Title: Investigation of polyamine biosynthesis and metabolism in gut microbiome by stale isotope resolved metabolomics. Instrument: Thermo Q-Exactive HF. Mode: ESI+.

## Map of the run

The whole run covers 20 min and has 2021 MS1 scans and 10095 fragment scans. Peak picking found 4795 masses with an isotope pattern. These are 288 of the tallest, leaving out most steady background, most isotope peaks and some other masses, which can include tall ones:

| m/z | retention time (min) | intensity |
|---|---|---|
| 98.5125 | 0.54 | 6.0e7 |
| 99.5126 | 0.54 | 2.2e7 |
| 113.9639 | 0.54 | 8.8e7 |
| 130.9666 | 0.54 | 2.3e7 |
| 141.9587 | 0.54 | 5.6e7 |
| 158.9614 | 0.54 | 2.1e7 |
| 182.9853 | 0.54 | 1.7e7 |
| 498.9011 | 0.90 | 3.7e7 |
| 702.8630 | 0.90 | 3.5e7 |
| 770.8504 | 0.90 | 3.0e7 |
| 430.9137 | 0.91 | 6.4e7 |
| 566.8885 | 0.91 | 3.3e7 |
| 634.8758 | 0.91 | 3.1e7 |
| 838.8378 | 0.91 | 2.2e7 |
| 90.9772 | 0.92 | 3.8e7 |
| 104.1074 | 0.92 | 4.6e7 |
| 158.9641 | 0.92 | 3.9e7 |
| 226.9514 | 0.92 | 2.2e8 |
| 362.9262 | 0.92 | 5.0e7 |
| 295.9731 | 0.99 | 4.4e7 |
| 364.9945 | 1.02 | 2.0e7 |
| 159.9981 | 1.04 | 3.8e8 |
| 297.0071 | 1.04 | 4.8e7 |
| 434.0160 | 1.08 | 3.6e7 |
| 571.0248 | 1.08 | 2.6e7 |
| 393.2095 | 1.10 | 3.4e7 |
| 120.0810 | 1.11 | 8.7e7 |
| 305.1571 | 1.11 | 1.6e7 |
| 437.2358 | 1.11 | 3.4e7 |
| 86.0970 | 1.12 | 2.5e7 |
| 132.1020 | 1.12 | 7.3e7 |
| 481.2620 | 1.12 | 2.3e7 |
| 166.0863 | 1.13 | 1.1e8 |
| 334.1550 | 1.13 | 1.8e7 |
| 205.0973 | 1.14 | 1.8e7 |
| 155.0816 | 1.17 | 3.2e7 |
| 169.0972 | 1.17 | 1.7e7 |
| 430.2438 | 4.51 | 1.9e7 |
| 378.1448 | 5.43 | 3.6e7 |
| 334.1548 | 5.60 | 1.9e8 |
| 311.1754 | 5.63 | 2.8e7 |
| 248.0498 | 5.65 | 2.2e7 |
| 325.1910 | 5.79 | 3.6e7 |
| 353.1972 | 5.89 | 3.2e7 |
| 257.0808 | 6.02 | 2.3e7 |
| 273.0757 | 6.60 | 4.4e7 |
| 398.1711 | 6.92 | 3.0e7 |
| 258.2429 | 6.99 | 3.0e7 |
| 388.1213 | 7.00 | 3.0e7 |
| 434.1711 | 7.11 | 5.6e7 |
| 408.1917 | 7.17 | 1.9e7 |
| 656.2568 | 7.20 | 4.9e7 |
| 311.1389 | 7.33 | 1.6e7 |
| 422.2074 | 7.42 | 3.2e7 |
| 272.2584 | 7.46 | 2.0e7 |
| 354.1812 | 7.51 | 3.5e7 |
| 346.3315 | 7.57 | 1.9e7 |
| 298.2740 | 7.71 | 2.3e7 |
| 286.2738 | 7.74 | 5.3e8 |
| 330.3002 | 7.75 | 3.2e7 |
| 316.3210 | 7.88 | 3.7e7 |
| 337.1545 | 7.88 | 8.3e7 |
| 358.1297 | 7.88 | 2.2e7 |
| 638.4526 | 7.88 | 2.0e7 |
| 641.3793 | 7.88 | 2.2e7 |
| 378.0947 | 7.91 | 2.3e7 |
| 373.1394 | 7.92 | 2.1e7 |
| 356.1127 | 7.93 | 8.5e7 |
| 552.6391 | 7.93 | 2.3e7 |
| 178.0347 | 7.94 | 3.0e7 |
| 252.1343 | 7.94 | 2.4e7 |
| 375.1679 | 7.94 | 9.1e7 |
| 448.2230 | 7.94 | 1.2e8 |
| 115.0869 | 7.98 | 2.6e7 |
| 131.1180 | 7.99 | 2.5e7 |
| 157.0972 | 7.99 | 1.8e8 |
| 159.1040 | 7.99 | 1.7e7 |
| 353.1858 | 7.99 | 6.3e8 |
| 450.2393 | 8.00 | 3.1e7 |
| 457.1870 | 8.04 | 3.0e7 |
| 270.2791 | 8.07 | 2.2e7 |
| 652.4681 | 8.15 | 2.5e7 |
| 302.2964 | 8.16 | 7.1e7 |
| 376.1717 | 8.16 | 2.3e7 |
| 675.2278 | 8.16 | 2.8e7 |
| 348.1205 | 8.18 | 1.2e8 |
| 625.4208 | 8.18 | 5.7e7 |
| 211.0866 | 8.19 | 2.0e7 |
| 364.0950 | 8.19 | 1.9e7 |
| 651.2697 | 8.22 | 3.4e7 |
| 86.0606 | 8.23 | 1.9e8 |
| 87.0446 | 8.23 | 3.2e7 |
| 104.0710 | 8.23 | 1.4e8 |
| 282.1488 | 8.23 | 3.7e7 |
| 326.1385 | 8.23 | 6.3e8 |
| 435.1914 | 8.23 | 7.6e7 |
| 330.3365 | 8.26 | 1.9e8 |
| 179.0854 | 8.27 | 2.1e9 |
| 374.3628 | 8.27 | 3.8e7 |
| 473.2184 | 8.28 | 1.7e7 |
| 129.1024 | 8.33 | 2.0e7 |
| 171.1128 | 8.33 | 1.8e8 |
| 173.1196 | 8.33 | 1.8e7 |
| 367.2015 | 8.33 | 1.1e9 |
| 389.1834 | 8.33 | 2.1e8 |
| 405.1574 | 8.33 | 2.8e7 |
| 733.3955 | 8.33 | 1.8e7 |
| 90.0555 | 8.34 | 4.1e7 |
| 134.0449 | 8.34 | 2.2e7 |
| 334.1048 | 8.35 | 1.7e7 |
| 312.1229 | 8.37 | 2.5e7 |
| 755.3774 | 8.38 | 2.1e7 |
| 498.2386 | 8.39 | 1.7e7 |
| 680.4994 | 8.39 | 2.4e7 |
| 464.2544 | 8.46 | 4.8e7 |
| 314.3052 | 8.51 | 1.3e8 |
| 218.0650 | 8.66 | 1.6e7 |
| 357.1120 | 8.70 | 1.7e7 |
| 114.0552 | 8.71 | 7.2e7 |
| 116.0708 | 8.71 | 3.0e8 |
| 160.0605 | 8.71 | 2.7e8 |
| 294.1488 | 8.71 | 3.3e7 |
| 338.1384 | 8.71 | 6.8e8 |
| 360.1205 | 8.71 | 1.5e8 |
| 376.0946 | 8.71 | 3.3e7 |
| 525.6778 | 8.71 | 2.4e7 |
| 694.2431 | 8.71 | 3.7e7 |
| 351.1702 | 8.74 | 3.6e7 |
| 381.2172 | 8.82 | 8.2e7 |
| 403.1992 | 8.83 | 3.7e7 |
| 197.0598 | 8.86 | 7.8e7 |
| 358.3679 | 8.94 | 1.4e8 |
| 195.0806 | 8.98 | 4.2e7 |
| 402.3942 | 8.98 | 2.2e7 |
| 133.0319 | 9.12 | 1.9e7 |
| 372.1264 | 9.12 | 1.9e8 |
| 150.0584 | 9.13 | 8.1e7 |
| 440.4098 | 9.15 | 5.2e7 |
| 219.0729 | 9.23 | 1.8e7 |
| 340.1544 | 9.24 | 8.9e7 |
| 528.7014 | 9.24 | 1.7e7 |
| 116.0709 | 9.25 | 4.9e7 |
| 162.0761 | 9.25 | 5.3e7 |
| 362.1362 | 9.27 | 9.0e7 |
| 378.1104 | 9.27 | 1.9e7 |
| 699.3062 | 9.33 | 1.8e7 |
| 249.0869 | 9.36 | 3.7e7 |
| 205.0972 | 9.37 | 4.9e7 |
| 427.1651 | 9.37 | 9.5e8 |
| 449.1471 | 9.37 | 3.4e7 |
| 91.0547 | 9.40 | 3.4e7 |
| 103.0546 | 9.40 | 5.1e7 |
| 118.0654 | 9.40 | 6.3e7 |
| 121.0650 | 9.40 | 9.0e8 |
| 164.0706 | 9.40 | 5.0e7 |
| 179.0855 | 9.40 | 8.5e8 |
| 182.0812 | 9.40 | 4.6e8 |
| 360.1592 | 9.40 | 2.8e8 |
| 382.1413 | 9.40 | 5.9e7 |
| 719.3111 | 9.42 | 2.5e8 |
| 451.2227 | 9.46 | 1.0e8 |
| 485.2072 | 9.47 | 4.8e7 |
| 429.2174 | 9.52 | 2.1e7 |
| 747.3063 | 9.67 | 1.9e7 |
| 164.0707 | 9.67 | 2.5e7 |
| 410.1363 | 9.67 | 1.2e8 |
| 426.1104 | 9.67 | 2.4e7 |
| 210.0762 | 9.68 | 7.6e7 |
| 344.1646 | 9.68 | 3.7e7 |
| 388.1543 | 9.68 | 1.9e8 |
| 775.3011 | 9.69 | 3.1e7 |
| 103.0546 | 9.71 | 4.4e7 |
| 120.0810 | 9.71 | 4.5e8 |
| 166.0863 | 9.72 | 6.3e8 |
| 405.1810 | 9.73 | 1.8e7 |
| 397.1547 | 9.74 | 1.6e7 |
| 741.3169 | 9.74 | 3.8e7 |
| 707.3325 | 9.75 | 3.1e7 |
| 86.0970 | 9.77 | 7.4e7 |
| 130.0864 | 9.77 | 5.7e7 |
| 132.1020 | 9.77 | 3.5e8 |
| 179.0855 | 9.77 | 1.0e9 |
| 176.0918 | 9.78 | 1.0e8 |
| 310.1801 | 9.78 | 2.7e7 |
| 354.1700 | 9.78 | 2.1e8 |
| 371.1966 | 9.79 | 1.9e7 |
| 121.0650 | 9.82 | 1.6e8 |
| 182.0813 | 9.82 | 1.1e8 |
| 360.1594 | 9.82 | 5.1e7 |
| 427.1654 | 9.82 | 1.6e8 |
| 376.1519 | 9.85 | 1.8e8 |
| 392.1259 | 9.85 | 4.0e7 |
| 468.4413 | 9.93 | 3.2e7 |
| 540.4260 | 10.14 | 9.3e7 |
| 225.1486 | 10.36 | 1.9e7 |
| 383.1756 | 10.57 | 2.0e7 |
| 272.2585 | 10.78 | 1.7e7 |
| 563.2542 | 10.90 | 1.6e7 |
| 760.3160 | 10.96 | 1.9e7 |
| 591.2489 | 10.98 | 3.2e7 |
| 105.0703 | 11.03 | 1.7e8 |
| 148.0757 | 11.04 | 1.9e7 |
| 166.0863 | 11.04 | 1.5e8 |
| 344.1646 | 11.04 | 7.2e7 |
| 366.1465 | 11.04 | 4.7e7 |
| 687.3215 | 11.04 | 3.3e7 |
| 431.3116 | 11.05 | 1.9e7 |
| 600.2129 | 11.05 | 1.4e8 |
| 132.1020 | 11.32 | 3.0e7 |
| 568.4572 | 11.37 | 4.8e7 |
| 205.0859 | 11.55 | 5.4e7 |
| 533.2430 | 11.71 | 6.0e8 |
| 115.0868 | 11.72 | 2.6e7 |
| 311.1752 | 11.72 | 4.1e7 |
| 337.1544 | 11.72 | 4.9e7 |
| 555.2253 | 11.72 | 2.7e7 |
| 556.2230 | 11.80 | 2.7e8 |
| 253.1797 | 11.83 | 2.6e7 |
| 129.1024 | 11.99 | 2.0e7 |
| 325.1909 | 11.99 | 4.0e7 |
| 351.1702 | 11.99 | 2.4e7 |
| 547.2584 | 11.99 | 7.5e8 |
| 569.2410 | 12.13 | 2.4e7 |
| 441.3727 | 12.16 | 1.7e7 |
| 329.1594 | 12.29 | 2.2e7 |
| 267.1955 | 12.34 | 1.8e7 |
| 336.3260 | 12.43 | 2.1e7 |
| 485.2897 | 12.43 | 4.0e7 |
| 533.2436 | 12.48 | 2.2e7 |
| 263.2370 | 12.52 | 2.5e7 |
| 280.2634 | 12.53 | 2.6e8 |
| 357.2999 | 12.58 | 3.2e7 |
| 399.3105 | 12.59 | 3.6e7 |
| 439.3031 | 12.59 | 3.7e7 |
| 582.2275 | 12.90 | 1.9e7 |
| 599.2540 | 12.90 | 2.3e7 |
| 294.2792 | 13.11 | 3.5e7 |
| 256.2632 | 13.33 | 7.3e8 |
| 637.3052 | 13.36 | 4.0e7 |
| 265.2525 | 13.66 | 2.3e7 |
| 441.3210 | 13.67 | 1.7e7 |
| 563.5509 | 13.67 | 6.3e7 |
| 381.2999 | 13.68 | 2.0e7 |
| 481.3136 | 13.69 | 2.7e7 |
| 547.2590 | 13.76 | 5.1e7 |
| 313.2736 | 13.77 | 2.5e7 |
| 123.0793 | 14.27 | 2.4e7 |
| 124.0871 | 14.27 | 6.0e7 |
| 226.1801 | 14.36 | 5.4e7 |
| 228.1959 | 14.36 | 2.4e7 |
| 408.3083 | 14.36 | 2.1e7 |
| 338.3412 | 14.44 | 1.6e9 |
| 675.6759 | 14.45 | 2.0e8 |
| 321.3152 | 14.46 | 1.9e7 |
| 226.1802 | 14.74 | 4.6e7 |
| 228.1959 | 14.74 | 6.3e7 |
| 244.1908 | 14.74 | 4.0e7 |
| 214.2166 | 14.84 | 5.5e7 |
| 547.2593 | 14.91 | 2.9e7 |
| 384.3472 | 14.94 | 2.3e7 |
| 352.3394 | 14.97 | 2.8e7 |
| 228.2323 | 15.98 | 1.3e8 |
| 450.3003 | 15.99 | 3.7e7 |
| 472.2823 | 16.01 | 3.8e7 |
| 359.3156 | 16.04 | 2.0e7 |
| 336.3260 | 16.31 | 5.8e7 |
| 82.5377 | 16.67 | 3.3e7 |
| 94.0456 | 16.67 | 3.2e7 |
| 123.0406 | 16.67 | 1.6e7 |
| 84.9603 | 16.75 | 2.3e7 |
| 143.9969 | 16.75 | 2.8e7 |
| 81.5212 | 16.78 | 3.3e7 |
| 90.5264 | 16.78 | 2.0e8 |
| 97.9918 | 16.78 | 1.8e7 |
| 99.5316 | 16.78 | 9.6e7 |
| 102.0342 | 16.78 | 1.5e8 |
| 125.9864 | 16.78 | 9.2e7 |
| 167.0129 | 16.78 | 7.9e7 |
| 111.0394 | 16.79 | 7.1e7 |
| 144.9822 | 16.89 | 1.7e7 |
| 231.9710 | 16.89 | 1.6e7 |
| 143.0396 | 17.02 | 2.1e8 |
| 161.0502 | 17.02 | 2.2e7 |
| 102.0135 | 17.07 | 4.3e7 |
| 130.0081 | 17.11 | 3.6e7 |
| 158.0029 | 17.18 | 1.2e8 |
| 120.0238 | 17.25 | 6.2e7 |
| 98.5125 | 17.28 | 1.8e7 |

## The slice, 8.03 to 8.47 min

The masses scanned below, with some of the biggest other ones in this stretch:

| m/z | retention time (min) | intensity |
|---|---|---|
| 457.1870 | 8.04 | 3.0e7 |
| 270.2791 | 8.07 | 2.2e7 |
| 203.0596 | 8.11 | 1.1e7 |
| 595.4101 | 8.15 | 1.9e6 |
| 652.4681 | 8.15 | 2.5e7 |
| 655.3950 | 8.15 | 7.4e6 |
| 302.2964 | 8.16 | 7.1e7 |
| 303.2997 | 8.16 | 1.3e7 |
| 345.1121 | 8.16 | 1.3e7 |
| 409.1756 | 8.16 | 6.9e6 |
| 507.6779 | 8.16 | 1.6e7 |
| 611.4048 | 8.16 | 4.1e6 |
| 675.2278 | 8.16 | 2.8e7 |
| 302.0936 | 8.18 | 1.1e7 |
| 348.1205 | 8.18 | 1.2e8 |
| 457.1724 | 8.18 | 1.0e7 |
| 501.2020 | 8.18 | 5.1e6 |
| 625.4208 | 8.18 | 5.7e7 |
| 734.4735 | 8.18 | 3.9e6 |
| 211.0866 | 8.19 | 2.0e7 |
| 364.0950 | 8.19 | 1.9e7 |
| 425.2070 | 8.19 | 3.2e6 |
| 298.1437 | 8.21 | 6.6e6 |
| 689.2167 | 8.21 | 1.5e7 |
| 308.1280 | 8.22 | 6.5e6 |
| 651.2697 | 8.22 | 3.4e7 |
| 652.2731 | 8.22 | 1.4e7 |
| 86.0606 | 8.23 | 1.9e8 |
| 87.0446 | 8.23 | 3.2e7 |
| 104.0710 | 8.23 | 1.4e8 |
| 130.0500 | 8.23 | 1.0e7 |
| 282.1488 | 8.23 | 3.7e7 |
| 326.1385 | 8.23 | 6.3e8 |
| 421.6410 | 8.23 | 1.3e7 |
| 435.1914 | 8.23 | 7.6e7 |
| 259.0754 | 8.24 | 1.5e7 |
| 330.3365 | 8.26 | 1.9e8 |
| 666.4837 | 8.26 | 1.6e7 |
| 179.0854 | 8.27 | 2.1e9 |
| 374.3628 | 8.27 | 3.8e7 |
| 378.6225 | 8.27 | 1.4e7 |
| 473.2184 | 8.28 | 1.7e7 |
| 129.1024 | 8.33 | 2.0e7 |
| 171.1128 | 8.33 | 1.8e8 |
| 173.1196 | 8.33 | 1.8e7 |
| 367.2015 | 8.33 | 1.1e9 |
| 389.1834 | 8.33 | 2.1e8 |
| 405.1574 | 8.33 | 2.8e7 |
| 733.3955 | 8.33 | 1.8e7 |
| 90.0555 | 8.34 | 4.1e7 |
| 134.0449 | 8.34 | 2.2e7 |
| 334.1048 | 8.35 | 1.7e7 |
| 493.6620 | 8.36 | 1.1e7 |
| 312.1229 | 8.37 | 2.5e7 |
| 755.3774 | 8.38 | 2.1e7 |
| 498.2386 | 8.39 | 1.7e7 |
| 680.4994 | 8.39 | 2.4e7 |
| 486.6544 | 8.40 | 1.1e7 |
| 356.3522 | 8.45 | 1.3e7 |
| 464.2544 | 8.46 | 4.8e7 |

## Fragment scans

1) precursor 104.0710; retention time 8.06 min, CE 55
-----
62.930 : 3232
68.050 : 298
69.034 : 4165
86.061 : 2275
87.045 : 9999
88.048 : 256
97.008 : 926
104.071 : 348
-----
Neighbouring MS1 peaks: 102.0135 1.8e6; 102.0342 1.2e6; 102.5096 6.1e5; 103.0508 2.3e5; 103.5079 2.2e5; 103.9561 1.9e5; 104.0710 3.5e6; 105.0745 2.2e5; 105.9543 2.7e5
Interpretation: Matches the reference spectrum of gamma-Aminobutyric acid. Formula C4H9NO2, ion [M+H]+, structure NCCCC(=O)O. The isomer 3-aminoisobutanoic acid (CC(CN)C(=O)O) fits about as well. (Organic acids and derivatives / Carboxylic acids and derivatives)

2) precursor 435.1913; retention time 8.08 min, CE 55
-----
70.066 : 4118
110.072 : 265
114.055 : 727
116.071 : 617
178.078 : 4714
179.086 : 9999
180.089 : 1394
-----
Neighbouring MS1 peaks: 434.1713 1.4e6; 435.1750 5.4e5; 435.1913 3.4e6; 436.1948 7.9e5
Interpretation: Ion formula C25H27N2O5+; adduct and structure open. Likely class: Fluorenes.

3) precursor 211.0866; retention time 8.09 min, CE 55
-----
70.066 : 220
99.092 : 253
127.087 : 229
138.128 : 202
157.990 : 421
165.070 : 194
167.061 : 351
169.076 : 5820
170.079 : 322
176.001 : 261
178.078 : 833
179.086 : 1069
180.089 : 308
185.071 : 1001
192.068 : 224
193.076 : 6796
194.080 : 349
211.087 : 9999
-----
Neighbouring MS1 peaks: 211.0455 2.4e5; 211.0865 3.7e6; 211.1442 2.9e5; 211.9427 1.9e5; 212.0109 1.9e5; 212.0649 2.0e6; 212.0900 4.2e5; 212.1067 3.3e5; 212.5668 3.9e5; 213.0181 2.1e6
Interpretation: C13H10N2O, seen as [M+H]+; assigned to 1-acetyl beta carboline, CC(=O)c1nccc2c1[nH]c1ccccc12. Likely class: Harmala alkaloids.
Chance of each structure for C13H10N2O [M+H]+: 1-acetyl beta carboline, CC(=O)c1nccc2c1[nH]c1ccccc12 (90%); none of these (10%)

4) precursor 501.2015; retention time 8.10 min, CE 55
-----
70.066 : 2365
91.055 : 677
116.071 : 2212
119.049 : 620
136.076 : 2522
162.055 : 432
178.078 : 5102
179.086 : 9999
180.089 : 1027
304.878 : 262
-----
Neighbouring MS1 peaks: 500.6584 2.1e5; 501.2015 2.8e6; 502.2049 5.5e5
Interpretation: Ion formula C29H29N2O6+; adduct and structure open. Likely class: Carboxylic acids and derivatives.

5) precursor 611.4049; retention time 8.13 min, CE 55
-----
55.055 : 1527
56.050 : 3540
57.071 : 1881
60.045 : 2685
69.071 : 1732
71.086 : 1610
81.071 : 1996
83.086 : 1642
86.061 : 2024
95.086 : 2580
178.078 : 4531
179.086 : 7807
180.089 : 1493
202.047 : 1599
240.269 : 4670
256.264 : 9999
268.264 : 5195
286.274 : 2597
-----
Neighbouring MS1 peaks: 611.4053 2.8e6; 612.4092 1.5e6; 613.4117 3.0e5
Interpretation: Small ions: 95.086 C7H11+, 86.061 C4H8NO+, 83.086 C6H11+, 81.071 C6H9+, 69.071 C5H9+. No formula scored well. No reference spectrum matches.

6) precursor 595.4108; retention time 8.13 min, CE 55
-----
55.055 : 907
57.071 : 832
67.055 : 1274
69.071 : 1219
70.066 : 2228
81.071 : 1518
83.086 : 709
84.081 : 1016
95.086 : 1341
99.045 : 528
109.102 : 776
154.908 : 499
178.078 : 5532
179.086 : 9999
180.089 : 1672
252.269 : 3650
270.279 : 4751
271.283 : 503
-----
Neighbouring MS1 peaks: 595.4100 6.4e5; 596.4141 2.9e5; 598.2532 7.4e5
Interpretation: Small ions: 95.086 C7H11+, 81.071 C6H9+, 70.066 C4H8N+, 69.071 C5H9+, 67.055 C5H7+. Often a marker: 70.066 (proline immonium); isomers are possible. No formula scored well. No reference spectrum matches.

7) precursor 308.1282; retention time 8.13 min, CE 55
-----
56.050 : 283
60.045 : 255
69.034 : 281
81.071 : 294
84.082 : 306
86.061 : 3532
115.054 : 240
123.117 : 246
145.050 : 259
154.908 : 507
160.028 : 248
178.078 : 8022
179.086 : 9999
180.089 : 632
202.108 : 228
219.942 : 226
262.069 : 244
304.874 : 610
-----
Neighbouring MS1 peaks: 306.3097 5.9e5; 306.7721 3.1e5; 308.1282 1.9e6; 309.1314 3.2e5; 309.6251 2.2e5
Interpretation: Ion formula C19H18NO3+; adduct and structure open. Likely class: Fluorenes.
Chance of each structure for C19H17NO3 [M+H]+: 9H-fluoren-9-ylmethyl 2-oxopyrrolidine-1-carboxylate, O=C1CCCN1C(=O)OCC1c2ccccc2-c2ccccc21 (12%); none of these (88%)

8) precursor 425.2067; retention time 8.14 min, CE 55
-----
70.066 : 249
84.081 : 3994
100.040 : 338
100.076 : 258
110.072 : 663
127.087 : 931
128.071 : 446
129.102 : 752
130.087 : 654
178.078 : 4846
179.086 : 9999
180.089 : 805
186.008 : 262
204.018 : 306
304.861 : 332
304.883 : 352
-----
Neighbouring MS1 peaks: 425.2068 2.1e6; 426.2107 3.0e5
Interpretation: C24H29N2O5+; most likely C24H28N2O5 as [M+H]+. No structure assigned. Likely class: Fluorenes.

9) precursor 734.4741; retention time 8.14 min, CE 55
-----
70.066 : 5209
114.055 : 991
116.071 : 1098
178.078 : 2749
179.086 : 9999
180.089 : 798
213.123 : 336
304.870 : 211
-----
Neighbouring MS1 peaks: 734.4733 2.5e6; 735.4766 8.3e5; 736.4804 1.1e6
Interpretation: Small ions: 116.071 C5H10NO2+, 114.055 C5H8NO2+, 70.066 C4H8N+. Often a marker: 70.066 (proline immonium); isomers are possible. No formula scored well. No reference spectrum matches.

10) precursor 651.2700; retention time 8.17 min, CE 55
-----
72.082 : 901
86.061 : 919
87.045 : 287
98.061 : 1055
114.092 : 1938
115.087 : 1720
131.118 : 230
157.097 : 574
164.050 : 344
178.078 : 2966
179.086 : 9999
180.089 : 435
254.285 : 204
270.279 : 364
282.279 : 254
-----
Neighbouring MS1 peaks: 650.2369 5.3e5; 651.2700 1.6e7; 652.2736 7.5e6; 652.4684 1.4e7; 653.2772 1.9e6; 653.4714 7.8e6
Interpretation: Assigned product ions: 179.086 C14H11+, 115.087 C5H11N2O+, 114.092 C6H12NO+, 98.061 C5H8NO+. Best ion formula, uncertain: C38H39N2O8+.

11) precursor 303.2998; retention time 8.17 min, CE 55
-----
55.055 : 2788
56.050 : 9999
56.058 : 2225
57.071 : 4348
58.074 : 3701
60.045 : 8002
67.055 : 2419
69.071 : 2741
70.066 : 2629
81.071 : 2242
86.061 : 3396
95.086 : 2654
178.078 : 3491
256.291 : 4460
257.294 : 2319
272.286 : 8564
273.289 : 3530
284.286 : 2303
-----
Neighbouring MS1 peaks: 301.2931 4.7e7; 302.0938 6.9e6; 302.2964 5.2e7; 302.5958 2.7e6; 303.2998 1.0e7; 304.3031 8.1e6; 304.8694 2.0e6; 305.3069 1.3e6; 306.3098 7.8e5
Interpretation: Losses from the precursor: CH2O2 to 257.294. Small ions: 95.086 C7H11+, 86.061 C4H8NO+, 70.066 C4H8N+, 69.071 C5H9+, 67.055 C5H7+. Often a marker: 70.066 (proline immonium); isomers are possible. No formula scored well. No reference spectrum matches.

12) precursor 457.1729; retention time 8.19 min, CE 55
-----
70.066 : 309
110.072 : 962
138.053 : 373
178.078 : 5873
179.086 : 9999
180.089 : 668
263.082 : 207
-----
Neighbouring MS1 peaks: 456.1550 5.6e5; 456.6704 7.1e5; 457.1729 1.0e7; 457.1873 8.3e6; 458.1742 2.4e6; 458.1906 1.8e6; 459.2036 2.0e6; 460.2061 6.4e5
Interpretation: C25H26N2NaO5+; most likely C25H26N2O5 as [M+Na]+. No structure assigned. Another ion of the same compound would help confirm this.

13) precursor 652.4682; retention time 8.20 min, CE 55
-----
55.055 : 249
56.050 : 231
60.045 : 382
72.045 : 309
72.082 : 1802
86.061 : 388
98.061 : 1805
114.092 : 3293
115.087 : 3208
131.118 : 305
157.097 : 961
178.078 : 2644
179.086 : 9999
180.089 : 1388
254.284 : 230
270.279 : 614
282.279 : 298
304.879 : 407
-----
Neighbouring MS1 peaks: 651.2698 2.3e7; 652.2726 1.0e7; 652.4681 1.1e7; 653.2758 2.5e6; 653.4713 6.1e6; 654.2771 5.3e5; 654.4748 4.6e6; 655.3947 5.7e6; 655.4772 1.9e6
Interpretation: Small ions: 115.087 C5H11N2O+, 114.092 C6H12NO+, 98.061 C5H8NO+, 72.082 C4H10N+. No formula scored well. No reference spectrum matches.

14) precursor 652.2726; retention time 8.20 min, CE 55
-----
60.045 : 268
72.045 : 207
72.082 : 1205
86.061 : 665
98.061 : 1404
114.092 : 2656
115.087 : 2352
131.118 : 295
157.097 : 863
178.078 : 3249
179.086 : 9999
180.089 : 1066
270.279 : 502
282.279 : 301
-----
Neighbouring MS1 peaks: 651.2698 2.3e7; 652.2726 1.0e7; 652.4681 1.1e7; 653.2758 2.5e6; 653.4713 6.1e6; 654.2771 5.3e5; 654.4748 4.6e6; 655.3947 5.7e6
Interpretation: Small ions: 157.097 C7H13N2O2+, 115.087 C5H11N2O+, 114.092 C6H12NO+, 98.061 C5H8NO+, 72.082 C4H10N+. No formula scored well. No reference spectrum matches. The spectrum may be mixed.

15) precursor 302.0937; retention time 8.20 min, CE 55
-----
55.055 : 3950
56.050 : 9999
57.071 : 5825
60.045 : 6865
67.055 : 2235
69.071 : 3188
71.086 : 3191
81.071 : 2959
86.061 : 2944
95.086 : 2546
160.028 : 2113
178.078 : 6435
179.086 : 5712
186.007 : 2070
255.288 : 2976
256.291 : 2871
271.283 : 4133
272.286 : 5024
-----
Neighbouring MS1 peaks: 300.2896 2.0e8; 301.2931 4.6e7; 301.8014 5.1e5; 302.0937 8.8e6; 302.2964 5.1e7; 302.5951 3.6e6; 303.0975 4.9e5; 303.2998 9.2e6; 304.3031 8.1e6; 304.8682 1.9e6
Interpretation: Likely multiply charged ion. Another ion of the same compound would help confirm this. The spectrum may be mixed.

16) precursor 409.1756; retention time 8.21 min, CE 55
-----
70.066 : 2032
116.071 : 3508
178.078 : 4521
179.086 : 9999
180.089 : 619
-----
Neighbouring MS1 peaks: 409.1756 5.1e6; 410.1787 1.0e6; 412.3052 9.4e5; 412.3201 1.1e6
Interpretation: Assigned product ions: 179.086 C14H11+, 116.071 C5H10NO2+, 70.066 C4H8N+. [M+H]+ of C23H24N2O5; a weak lead is CC(NC(=O)OCC1c2ccccc2-c2ccccc21)C(=O)N1CCCC1C(=O)O or something close to it. Likely class: Fluorenes.
Chance of each structure for C23H24N2O5 [M+H]+: CC(NC(=O)OCC1c2ccccc2-c2ccccc21)C(=O)N1CCCC1C(=O)O (40%); none of these (60%)

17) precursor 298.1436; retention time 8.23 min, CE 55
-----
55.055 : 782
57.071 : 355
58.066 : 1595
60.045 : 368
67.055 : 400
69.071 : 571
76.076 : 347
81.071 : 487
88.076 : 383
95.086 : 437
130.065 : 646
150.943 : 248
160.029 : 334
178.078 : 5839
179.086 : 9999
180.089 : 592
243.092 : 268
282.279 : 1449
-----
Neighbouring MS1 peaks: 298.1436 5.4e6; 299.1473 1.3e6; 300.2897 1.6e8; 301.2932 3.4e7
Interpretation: Peaks explained: 179.086 C14H11+, 130.065 C9H8N+, 81.071 C6H9+, 69.071 C5H9+, 58.066 C3H8N+, 55.055 C4H7+. Ion formula C18H20NO3+; adduct and structure open. Likely class: Fluorenes.
Chance of each structure: 9H-fluoren-9-ylmethyl N-(1-hydroxypropan-2-yl)carbamate, CC(CO)NC(=O)OCC1c2ccccc2-c2ccccc21 as [M+H]+ (13%); 9H-fluoren-9-ylmethyl prop-2-enyl carbonate, C=CCOC(=O)OCC1c2ccccc2-c2ccccc21 as [M+NH4]+ (8%); none of these (79%)

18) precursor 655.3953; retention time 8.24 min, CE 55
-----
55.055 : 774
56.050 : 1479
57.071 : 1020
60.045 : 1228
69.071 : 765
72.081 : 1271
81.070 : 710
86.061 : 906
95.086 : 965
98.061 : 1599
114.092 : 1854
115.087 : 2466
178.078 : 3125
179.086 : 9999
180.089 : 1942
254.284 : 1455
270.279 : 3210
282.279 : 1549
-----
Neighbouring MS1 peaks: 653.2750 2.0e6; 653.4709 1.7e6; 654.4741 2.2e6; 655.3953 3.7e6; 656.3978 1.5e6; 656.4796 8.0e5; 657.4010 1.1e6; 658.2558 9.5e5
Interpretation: Small ions: 115.087 C5H11N2O+, 114.092 C6H12NO+, 98.061 C5H8NO+, 95.086 C7H11+, 72.081 C4H10N+. No formula scored well. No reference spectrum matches.

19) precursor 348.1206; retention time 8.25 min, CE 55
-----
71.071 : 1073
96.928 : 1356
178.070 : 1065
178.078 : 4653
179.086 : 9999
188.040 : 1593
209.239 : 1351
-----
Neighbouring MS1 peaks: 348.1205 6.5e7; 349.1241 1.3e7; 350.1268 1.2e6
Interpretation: C19H19NNaO4+; most likely C19H19NO4 as [M+Na]+. No structure assigned. Likely class: Fluorenes. Another ion of the same compound would help confirm this.

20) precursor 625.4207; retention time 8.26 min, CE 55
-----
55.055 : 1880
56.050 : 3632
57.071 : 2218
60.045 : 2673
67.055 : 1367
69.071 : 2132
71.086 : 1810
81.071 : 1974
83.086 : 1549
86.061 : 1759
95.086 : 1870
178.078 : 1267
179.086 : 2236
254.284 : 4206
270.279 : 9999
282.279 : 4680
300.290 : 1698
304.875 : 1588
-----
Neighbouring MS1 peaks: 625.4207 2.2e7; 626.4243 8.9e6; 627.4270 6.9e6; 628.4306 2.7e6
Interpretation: Small ions: 95.086 C7H11+, 86.061 C4H8NO+, 81.071 C6H9+, 71.086 C5H11+, 69.071 C5H9+. No formula scored well. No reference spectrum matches.

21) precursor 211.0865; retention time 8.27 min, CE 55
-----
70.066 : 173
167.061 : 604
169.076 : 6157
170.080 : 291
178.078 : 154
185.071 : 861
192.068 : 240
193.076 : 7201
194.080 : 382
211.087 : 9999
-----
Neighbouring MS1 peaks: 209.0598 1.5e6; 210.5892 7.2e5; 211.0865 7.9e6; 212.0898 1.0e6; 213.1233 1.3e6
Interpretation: Assigned product ions: 193.076 C13H9N2+, 169.076 C11H9N2+. C13H10N2O, seen as [M+H]+; assigned to 1-acetyl beta carboline, CC(=O)c1nccc2c1[nH]c1ccccc12. Likely class: Harmala alkaloids.
Chance of each structure for C13H10N2O [M+H]+: 1-acetyl beta carboline, CC(=O)c1nccc2c1[nH]c1ccccc12 (94%); none of these (6%)

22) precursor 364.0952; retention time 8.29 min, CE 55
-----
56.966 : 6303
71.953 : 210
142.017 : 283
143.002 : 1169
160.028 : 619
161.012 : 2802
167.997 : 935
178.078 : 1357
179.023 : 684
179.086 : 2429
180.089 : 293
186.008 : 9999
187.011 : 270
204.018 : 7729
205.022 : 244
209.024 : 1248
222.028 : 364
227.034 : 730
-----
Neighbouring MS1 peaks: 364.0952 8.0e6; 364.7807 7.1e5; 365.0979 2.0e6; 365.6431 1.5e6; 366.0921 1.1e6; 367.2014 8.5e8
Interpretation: Elutes with scan 19, and together they fit one molecule, C19H19NO4, as [M+Na]+ there and [M+K]+ here. The ion is then C19H19KNO4+.

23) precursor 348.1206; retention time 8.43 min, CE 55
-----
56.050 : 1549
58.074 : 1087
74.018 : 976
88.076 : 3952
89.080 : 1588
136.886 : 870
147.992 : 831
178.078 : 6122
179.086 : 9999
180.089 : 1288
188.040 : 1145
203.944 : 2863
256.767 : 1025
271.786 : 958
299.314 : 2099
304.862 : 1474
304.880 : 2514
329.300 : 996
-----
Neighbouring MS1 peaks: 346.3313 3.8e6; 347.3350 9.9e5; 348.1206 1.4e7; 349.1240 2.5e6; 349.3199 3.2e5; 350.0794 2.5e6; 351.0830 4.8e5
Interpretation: C19H19NNaO4+; most likely C19H19NO4 as [M+Na]+. No structure assigned. Likely class: Fluorenes. Another ion of the same compound would help confirm this.

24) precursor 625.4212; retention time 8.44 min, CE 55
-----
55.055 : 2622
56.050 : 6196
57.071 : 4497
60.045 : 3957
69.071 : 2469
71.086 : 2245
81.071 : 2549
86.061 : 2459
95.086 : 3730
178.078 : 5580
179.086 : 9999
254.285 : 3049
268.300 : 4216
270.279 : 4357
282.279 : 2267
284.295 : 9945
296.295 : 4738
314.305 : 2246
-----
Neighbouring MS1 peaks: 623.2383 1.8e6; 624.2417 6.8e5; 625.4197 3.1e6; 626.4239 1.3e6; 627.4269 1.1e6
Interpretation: Small ions: 95.086 C7H11+, 86.061 C4H8NO+, 81.071 C6H9+, 69.071 C5H9+. No formula scored well. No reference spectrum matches.

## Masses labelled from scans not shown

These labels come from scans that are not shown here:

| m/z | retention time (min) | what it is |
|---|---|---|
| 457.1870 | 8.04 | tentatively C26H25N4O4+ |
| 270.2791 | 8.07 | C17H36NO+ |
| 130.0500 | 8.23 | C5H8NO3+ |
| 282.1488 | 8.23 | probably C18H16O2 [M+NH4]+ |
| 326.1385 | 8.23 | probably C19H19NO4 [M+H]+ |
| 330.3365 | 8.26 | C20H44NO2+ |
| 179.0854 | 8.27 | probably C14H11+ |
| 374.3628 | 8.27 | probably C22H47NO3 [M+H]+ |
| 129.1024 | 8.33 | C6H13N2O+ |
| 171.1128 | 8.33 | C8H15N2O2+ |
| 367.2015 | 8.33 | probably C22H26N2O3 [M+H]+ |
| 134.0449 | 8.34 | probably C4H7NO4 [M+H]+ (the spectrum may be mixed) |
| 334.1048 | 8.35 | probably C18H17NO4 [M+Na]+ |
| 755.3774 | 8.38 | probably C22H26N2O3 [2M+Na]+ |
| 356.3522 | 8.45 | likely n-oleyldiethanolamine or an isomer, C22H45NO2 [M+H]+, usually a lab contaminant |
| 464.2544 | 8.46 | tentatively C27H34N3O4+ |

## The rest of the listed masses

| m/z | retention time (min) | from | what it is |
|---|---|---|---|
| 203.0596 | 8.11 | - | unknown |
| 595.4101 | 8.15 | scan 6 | unknown |
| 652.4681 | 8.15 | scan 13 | unknown |
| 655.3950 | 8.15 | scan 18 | unknown |
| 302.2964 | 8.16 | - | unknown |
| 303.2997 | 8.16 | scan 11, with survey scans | probably an isotope peak of 302.2964 |
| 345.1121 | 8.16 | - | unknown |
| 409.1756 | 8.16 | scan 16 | tentatively CC(NC(=O)OCC1c2ccccc2-c2ccccc21)C(=O)N1CCCC1C(=O)O or an isomer, C23H24N2O5 [M+H]+ |
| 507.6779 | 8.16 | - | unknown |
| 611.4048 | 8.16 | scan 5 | unknown |
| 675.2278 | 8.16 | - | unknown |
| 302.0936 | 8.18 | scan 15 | probably a multiply charged ion |
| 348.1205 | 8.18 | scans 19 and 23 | probably C19H19NO4 [M+Na]+ |
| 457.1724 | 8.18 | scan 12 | probably C25H26N2O5 [M+Na]+ |
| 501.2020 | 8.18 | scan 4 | C29H29N2O6+ |
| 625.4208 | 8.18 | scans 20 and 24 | unknown |
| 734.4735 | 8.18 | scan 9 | unknown |
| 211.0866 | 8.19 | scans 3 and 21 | 1-acetyl beta carboline, C13H10N2O [M+H]+ |
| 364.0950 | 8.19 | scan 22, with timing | probably [M+K]+ of the molecule that gives 348.1205 (C19H19NO4) |
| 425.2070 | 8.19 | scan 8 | probably C24H28N2O5 [M+H]+ |
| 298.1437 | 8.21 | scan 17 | C18H20NO3+ |
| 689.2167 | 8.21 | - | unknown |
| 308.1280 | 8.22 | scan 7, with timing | probably [M+H-H2O]+ of the molecule that gives 326.1385 (C19H19NO4) |
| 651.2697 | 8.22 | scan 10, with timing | probably [2M+H]+ of the molecule that gives 348.1205 (C19H19NO4) |
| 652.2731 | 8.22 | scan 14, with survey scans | probably an isotope peak of 651.2697 |
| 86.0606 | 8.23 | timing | probably [M+H-H2O]+ of the molecule that gives 104.0710 (putatively gamma-Aminobutyric acid or an isomer) |
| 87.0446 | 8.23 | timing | probably [M+H-NH3]+ of the molecule that gives 104.0710 (putatively gamma-Aminobutyric acid or an isomer) |
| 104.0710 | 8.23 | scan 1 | putatively gamma-Aminobutyric acid or an isomer, C4H9NO2 [M+H]+ |
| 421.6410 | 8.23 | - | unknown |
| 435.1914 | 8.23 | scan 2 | C25H27N2O5+ |
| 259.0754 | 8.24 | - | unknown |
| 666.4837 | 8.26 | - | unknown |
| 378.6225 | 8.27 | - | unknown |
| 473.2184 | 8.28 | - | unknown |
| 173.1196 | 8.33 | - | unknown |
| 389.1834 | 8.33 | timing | probably [M+Na]+ of the molecule that gives 367.2015 (C22H26N2O3) |
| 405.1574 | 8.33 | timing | probably [M+K]+ of the molecule that gives 367.2015 (C22H26N2O3) |
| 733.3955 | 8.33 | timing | probably [2M+H]+ of the molecule that gives 367.2015 (C22H26N2O3) |
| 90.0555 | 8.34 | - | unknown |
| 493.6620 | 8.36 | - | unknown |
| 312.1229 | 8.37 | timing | probably [M+H]+ of the molecule that gives 334.1048 (C18H17NO4) |
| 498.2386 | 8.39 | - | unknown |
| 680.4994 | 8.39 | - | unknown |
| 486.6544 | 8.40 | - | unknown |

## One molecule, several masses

- At 8.18 min, 3 masses probably come from one molecule, C19H19NO4: 348.1205 [M+Na]+, 364.0950 [M+K]+ and 651.2697 [2M+H]+.
- At 8.23 min, 3 masses probably come from one molecule, putatively gamma-Aminobutyric acid or an isomer (C4H9NO2): 104.0710 [M+H]+, 86.0606 [M+H-H2O]+ and 87.0446 [M+H-NH3]+.
- At 8.23 min, 2 masses probably come from one molecule, C19H19NO4: 326.1385 [M+H]+ and 308.1280 [M+H-H2O]+.
- At 8.33 min, 4 masses probably come from one molecule, C22H26N2O3: 367.2015 [M+H]+, 389.1834 [M+Na]+, 405.1574 [M+K]+ and 733.3955 [2M+H]+.
- At 8.35 min, 2 masses probably come from one molecule, C18H17NO4: 334.1048 [M+Na]+ and 312.1229 [M+H]+.